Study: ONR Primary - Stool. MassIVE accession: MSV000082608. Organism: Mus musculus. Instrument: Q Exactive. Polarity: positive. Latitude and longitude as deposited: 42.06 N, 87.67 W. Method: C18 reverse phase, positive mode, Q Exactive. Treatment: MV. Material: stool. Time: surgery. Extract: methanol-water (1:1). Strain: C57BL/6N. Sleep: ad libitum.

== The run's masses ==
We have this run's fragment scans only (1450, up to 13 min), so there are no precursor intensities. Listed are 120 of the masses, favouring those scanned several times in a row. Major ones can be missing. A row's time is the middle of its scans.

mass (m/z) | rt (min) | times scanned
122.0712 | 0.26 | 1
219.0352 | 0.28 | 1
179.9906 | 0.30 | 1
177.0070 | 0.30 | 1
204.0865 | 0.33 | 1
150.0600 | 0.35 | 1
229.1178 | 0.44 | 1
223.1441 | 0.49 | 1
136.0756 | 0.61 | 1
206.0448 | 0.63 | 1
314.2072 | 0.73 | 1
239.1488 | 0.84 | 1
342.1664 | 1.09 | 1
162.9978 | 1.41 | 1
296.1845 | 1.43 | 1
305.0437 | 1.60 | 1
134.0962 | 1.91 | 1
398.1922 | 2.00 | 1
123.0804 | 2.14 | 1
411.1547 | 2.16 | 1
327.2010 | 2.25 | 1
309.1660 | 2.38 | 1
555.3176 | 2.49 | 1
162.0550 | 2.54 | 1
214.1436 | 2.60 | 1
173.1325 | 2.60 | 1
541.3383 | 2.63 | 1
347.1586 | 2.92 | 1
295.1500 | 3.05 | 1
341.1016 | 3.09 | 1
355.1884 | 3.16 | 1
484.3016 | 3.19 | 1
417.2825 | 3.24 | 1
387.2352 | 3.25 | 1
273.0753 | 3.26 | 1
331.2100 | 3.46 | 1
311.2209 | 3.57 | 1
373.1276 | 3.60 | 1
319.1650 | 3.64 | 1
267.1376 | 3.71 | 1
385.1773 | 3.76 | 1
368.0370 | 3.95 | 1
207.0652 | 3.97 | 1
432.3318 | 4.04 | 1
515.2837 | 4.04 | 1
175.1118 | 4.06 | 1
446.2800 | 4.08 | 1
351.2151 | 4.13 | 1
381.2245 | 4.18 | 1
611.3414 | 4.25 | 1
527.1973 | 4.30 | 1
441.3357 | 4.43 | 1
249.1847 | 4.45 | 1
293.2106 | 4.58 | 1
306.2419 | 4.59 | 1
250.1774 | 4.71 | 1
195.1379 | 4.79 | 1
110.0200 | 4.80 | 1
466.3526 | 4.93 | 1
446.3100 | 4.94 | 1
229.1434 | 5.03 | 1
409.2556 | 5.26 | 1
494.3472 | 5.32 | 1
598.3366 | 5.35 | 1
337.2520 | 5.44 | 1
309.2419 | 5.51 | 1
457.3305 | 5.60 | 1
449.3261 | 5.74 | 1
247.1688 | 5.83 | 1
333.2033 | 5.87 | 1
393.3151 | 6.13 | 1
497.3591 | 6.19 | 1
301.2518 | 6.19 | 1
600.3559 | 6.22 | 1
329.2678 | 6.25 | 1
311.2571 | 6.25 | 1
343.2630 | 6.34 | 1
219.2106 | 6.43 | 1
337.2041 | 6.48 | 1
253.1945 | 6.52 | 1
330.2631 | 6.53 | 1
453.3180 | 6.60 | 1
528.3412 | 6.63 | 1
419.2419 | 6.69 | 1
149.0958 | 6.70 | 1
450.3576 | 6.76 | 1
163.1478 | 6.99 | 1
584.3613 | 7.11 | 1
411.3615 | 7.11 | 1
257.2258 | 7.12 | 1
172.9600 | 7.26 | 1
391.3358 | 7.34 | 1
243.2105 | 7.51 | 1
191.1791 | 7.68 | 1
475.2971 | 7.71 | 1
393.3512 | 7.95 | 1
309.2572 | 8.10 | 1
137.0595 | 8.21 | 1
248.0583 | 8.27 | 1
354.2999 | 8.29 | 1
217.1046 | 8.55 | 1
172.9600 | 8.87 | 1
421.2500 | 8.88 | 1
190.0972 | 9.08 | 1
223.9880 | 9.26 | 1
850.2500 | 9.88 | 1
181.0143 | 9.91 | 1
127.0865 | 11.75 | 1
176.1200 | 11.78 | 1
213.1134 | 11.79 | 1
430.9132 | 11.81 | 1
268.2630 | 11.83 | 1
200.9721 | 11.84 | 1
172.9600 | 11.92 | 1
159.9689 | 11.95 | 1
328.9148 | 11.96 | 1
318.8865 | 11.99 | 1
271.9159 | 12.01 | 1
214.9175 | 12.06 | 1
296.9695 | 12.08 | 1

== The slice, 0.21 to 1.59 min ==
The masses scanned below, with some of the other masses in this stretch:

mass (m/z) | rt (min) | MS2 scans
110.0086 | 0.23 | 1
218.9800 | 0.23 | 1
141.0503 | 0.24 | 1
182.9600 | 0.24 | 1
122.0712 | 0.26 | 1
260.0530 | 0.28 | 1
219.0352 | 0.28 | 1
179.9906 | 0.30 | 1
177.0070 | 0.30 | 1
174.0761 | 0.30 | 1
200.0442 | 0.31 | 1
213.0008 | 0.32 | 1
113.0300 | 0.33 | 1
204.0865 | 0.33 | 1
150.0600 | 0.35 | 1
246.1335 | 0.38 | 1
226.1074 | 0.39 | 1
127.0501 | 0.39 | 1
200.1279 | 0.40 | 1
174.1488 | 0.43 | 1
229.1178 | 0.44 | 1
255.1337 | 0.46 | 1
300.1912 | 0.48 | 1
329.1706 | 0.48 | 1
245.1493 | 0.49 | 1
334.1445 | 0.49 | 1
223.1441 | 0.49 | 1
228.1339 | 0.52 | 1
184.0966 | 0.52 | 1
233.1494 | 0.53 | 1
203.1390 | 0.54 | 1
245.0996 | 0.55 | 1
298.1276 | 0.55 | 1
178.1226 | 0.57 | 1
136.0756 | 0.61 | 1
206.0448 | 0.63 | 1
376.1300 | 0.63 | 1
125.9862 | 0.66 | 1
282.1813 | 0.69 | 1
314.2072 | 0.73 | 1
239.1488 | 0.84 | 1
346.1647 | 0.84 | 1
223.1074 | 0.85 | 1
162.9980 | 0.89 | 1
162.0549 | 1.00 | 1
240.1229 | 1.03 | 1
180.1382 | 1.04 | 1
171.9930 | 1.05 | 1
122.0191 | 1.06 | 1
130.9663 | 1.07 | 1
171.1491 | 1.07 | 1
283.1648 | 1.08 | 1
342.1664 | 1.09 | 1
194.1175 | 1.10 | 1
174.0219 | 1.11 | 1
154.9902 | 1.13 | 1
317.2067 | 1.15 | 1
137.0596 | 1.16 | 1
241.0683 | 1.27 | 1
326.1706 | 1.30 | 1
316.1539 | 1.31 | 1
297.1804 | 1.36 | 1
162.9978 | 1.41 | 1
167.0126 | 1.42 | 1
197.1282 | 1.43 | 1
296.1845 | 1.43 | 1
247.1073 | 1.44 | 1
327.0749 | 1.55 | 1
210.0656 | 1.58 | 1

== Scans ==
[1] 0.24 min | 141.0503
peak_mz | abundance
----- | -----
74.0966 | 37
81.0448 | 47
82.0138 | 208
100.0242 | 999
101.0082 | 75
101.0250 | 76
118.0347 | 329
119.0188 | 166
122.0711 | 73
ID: Likely magnesium adduct ion: MgC4H9N2O2+.

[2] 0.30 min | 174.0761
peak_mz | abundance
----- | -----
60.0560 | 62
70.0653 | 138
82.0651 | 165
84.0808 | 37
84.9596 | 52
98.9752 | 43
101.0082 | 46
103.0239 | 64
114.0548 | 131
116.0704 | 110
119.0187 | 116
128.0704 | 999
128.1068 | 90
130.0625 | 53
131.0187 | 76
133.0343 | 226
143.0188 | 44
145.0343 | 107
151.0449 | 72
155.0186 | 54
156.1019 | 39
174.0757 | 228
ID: Likely formula C7H11NO4 ([M+H]+, ion C7H12NO4+). Class: Carboxylic acids and derivatives. This scan alone may not settle the call.
Peaks:
  174.0757 = C7H12NO4+ (precursor)
  128.0704 = C6H10NO2+ (loss of CH2O2)
  116.0704 = C5H10NO2+ (loss of C2H2O2)
  114.0548 = C5H8NO2+ (loss of C2H4O2)
  82.0651 = C5H8N+ (loss of C2H4O4)
  70.0653 = C4H8N+
Chance of each structure for C7H11NO4 [M+H]+:
  CC(=O)C(=O)NCCCC(=O)O (in silico) (0.12)
  2,6-Piperidinedicarboxylic acid, O=C(O)C1CCCC(C(=O)O)N1 (0.05)
  none of these (0.83)

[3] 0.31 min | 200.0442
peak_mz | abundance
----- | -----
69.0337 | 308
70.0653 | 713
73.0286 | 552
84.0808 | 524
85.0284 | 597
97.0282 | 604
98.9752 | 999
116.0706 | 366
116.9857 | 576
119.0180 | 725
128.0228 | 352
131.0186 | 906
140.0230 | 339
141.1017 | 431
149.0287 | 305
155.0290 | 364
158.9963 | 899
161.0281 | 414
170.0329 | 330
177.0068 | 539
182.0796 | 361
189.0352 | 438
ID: Losses from the precursor: CH2O to 170.0329, C2H4O2 to 140.0230. By mass alone: 97.0282 C5H5O2+, 69.0337 C4H5O+. No formula scored well. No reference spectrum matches.

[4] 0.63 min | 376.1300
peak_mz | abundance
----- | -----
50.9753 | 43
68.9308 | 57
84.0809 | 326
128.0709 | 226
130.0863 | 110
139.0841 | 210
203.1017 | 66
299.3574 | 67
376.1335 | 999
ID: By mass alone: 130.0863 C6H12NO2+, 128.0709 C6H10NO2+, 84.0809 C5H10N+. Commonly read as 84.0809 (lysine or pipecolate immonium), though other structures fit. Formula candidates: C16H23N3NaO4S+, score 0.15. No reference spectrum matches.

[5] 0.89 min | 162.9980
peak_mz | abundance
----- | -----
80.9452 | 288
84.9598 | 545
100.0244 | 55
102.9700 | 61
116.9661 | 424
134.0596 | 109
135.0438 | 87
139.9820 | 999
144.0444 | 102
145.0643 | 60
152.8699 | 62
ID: Reads as inorganic or metal-containing ion.

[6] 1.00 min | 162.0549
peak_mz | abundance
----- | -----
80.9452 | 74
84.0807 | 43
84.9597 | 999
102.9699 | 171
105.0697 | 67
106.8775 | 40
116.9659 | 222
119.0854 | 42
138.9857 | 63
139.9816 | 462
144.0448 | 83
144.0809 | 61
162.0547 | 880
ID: Likely magnesium adduct ion: MgC3H12N3OS+.

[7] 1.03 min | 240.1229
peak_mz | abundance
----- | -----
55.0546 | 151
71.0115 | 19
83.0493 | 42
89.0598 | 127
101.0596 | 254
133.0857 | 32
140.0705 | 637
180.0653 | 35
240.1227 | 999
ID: Ion formula C12H18NO4+; adduct and structure open. This scan alone may not settle the call.
Peaks:
  240.1227 = C12H18NO4+ (precursor)
  180.0653 = C9H10NO3+ (loss of C3H8O)
  140.0705 = C7H10NO2+
  133.0857 = C6H13O3+
  101.0596 = C5H9O2+
  89.0598 = C4H9O2+
  83.0493 = C5H7O+
  55.0546 = C4H7+

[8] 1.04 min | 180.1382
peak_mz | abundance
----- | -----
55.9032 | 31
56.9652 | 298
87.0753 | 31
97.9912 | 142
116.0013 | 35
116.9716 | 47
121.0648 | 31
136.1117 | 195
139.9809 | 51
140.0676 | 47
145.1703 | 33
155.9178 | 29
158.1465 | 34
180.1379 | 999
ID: Ion formula probably C11H18NO+. This scan alone may not settle the call.

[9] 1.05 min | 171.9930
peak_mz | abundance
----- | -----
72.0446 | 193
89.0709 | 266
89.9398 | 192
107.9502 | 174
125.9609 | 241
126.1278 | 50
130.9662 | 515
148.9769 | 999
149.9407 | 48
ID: Reads as inorganic or metal-containing ion.

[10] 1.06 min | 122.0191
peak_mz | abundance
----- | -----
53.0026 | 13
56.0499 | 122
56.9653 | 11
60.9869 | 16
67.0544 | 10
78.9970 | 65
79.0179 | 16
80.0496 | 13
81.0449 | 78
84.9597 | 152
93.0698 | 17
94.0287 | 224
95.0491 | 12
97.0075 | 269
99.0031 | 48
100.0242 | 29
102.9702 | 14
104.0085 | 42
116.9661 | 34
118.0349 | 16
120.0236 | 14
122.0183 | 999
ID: Losses from the precursor: H2O to 104.0085. No formula scored well. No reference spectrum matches.

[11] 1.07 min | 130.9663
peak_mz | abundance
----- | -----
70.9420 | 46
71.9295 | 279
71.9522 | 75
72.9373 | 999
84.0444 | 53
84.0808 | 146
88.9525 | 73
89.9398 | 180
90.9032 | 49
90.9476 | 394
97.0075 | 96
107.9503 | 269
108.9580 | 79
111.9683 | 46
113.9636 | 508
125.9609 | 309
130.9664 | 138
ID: Reads as inorganic or metal-containing ion.

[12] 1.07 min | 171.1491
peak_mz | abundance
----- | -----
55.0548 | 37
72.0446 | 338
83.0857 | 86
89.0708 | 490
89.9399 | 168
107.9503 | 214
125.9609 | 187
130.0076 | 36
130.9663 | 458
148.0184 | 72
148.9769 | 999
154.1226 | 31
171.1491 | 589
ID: Ion formula probably C9H19N2O+. Much of the strong signal is not assigned to this ion.

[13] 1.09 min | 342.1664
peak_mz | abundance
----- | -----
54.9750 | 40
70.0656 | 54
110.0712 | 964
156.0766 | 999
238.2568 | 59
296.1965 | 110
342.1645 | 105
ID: Ion formula probably C15H24N3O6+. This scan alone may not settle the call.
Peaks:
  342.1645 = C15H24N3O6+ (precursor)
  156.0766 = C6H10N3O2+
  110.0712 = C5H8N3+
  70.0656 = C4H8N+

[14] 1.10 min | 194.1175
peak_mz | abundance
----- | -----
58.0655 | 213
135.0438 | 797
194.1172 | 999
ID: Likely formula C11H16NO2 ([M]+, ion C11H16NO2+).
Peaks:
  194.1172 = C11H16NO2+ (precursor)
  135.0438 = C8H7O2+ (loss of C3H9N)
  58.0655 = C3H8N+
Chance of each structure for C11H16NO2 [M]+:
  (4-carboxyphenyl)methyl-trimethylazanium, C[N+](C)(C)Cc1ccc(C(=O)O)cc1 (0.50)
  (3-carboxyphenyl)methyl-trimethylazanium, C[N+](C)(C)Cc1cccc(C(=O)O)c1 (0.06)
  none of these (0.44)

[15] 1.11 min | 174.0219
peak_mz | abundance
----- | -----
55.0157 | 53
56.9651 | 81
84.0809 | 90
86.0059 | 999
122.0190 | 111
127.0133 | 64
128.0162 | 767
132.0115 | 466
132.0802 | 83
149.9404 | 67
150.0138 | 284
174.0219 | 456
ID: Likely formula C6H7NO3S ([M+H]+, ion C6H8NO3S+).
Peaks:
  174.0219 = C6H8NO3S+ (precursor)
  132.0115 = C4H6NO2S+ (loss of C2H2O)
  128.0162 = C5H6NOS+ (loss of CH2O2)
  86.0059 = C3H4NS+ (loss of C3H4O3)
Chance of each structure for C6H7NO3S [M+H]+:
  CC(=O)C1=NC(C(=O)O)CS1 (in silico) (0.21)
  7-oxo-4-thia-1-azabicyclo[3.2.0]heptane-2-carboxylic acid, O=C(O)C1CSC2CC(=O)N21 (0.07)
  none of these (0.72)

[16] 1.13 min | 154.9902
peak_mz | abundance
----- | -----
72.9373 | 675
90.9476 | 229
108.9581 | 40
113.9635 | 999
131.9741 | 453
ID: Reads as inorganic or metal-containing ion.

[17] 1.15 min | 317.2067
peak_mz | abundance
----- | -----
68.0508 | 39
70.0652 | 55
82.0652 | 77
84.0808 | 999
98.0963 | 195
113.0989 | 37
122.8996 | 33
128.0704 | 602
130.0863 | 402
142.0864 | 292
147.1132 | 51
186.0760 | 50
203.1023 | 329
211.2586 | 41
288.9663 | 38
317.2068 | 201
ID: Likely formula C15H28N2O5 ([M+H]+, ion C15H29N2O5+). Class: Carboxylic acids and derivatives.
Peaks:
  317.2068 = C15H29N2O5+ (precursor)
  203.1023 = C8H15N2O4+
  186.0760 = C8H12NO4+
  147.1132 = C6H15N2O2+
  142.0864 = C7H12NO2+
  130.0863 = C6H12NO2+
  128.0704 = C6H10NO2+
  98.0963 = C6H12N+
  84.0808 = C5H10N+
  82.0652 = C5H8N+
  70.0652 = C4H8N+

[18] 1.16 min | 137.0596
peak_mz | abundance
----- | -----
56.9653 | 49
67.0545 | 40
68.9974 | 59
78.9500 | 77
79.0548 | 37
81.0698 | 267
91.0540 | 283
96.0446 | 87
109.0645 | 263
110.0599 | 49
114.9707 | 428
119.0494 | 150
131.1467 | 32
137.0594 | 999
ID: Ion formula C8H9O2+; adduct and structure open. Possibly formed in the source.
Peaks:
  137.0594 = C8H9O2+ (precursor)
  119.0494 = C8H7O+ (loss of H2O)
  109.0645 = C7H9O+ (loss of CO)
  91.0540 = C7H7+ (loss of CH2O2)
  81.0698 = C6H9+ (loss of C2O2)
  79.0548 = C6H7+ (loss of C2H2O2)
  68.9974 = C3HO2+ (loss of C5H8)
  67.0545 = C5H7+ (loss of C3H2O2)

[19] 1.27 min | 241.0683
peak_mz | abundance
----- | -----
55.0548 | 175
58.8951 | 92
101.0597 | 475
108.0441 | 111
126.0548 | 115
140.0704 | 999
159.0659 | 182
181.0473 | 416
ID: Ion formula probably C9H14NaO6+. This scan alone may not settle the call.
Peaks:
  181.0473 = C7H10NaO4+ (loss of C2H4O2)
  159.0659 = C7H11O4+ (loss of C2H3NaO2)
  101.0597 = C5H9O2+
  55.0548 = C4H7+

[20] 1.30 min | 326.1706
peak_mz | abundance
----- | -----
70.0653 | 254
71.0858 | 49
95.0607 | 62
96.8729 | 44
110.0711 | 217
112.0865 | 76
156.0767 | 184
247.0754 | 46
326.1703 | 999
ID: Likely formula C15H23N3O5 ([M+H]+, ion C15H24N3O5+). Class: Carboxylic acids and derivatives.
Peaks:
  326.1703 = C15H24N3O5+ (precursor)
  156.0767 = C6H10N3O2+
  112.0865 = C5H10N3+
  110.0711 = C5H8N3+
  95.0607 = C5H7N2+
  71.0858 = C5H11+
  70.0653 = C4H8N+
Chance of each structure for C15H23N3O5 [M+H]+:
  O=C(O)CCCCCCCC(=O)NC(Cc1cnc[nH]1)C(=O)O (in silico) (0.18)
  none of these (0.82)

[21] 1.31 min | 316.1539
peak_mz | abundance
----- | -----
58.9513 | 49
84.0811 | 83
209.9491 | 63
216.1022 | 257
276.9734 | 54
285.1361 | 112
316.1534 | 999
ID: Ion formula probably C18H22NO4+.
Peaks:
  316.1534 = C18H22NO4+ (precursor)
  285.1361 = C17H19NO3+•
  216.1022 = C13H14NO2+
  84.0811 = C5H10N+
Chance of each structure for C18H21NO4 [M+H]+:
  CC(C)(C)OC(=O)NC(Cc1ccc2ccccc2c1)C(=O)O (0.11)
  none of these (0.89)

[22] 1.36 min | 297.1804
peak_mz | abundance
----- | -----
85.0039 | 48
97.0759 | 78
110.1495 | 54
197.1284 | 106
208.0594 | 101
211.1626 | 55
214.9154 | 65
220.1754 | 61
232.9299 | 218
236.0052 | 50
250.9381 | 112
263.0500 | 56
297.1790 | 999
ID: Ion formula probably C15H25N2O4+. This scan alone may not settle the call.

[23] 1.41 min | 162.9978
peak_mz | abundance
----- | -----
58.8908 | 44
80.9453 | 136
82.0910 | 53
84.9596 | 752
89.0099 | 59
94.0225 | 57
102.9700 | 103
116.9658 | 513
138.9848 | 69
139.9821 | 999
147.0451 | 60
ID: Reads as inorganic or metal-containing ion.

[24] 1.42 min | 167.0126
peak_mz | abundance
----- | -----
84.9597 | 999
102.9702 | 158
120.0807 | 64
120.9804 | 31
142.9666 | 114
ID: Likely calcium adduct ion: CaC5H7N2O2+.

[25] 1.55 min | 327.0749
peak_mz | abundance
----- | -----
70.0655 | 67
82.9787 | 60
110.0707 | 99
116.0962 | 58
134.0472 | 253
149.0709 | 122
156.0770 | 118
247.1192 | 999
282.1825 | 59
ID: Ion formula probably C12H15N4O5S+.
Peaks:
  247.1192 = C12H15N4O2+ (loss of SO3)
  156.0770 = C6H10N3O2+
  149.0709 = C8H9N2O+
  134.0472 = C7H6N2O+•
  110.0707 = C5H8N3+
  82.9787 = H3O3S+
  70.0655 = C4H8N+

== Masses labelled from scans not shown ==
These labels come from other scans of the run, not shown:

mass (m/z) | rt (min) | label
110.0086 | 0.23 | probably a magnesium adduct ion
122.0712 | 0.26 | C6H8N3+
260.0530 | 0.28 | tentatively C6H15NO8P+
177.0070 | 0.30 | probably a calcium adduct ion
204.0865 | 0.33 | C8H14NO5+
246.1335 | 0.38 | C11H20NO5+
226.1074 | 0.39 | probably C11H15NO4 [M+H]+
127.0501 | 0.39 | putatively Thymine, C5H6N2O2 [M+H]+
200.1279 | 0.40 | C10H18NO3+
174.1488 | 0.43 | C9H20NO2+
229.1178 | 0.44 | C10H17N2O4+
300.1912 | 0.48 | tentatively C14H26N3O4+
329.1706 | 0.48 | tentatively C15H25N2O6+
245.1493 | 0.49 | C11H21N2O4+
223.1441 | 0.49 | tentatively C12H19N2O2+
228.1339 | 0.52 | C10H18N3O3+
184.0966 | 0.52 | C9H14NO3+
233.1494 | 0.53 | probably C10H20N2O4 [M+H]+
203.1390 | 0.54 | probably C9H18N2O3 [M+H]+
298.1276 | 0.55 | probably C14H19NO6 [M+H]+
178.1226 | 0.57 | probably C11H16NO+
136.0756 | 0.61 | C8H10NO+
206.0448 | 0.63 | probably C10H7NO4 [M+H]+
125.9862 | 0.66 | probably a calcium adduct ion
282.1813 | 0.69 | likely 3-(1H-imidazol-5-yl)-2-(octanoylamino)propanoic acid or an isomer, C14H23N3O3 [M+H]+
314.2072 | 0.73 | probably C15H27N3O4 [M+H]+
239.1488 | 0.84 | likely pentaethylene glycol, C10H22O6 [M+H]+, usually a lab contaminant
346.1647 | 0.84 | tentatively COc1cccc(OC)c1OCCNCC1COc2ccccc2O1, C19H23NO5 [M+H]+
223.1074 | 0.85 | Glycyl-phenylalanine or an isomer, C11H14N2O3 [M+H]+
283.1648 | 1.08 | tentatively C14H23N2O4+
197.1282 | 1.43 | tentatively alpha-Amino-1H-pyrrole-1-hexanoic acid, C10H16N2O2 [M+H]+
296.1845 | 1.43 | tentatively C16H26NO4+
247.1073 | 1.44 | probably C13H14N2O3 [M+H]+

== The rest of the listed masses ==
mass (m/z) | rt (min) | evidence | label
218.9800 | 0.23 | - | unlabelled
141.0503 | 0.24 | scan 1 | probably a magnesium adduct ion
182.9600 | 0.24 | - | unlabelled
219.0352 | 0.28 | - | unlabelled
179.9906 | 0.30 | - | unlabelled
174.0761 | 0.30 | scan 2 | probably C7H11NO4 [M+H]+
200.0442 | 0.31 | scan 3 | unlabelled
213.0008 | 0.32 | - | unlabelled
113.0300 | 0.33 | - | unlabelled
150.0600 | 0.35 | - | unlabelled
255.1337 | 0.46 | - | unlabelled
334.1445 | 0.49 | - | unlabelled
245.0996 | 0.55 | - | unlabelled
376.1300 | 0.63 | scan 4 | unlabelled
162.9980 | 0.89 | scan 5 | probably an inorganic or metal-containing ion
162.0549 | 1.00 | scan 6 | probably a magnesium adduct ion
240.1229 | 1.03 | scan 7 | probably C12H18NO4+
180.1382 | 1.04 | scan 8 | tentatively C11H18NO+
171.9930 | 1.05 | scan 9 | probably an inorganic or metal-containing ion
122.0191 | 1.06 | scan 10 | unlabelled
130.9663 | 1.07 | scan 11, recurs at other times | probably an inorganic or metal-containing ion (perhaps background, or a peak's tail)
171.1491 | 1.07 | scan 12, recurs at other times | tentatively C9H19N2O+ (the spectrum may be mixed) (perhaps background, or a peak's tail)
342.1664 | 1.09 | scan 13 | tentatively C15H24N3O6+
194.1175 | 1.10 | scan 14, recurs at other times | probably C11H16NO2 [M]+ (perhaps background, or a peak's tail)
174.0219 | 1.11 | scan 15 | probably C6H7NO3S [M+H]+
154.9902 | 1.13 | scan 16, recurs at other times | probably an inorganic or metal-containing ion (perhaps background, or a peak's tail)
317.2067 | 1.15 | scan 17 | probably C15H28N2O5 [M+H]+
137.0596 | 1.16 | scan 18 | C8H9O2+
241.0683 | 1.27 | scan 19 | tentatively C9H14NaO6+
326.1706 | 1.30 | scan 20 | probably C15H23N3O5 [M+H]+
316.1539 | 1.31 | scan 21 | tentatively C18H22NO4+
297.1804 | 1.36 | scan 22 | tentatively C15H25N2O4+
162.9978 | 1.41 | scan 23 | probably an inorganic or metal-containing ion
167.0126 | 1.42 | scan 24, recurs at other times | probably a calcium adduct ion (perhaps background, or a peak's tail)
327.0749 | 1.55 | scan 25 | tentatively C12H15N4O5S+
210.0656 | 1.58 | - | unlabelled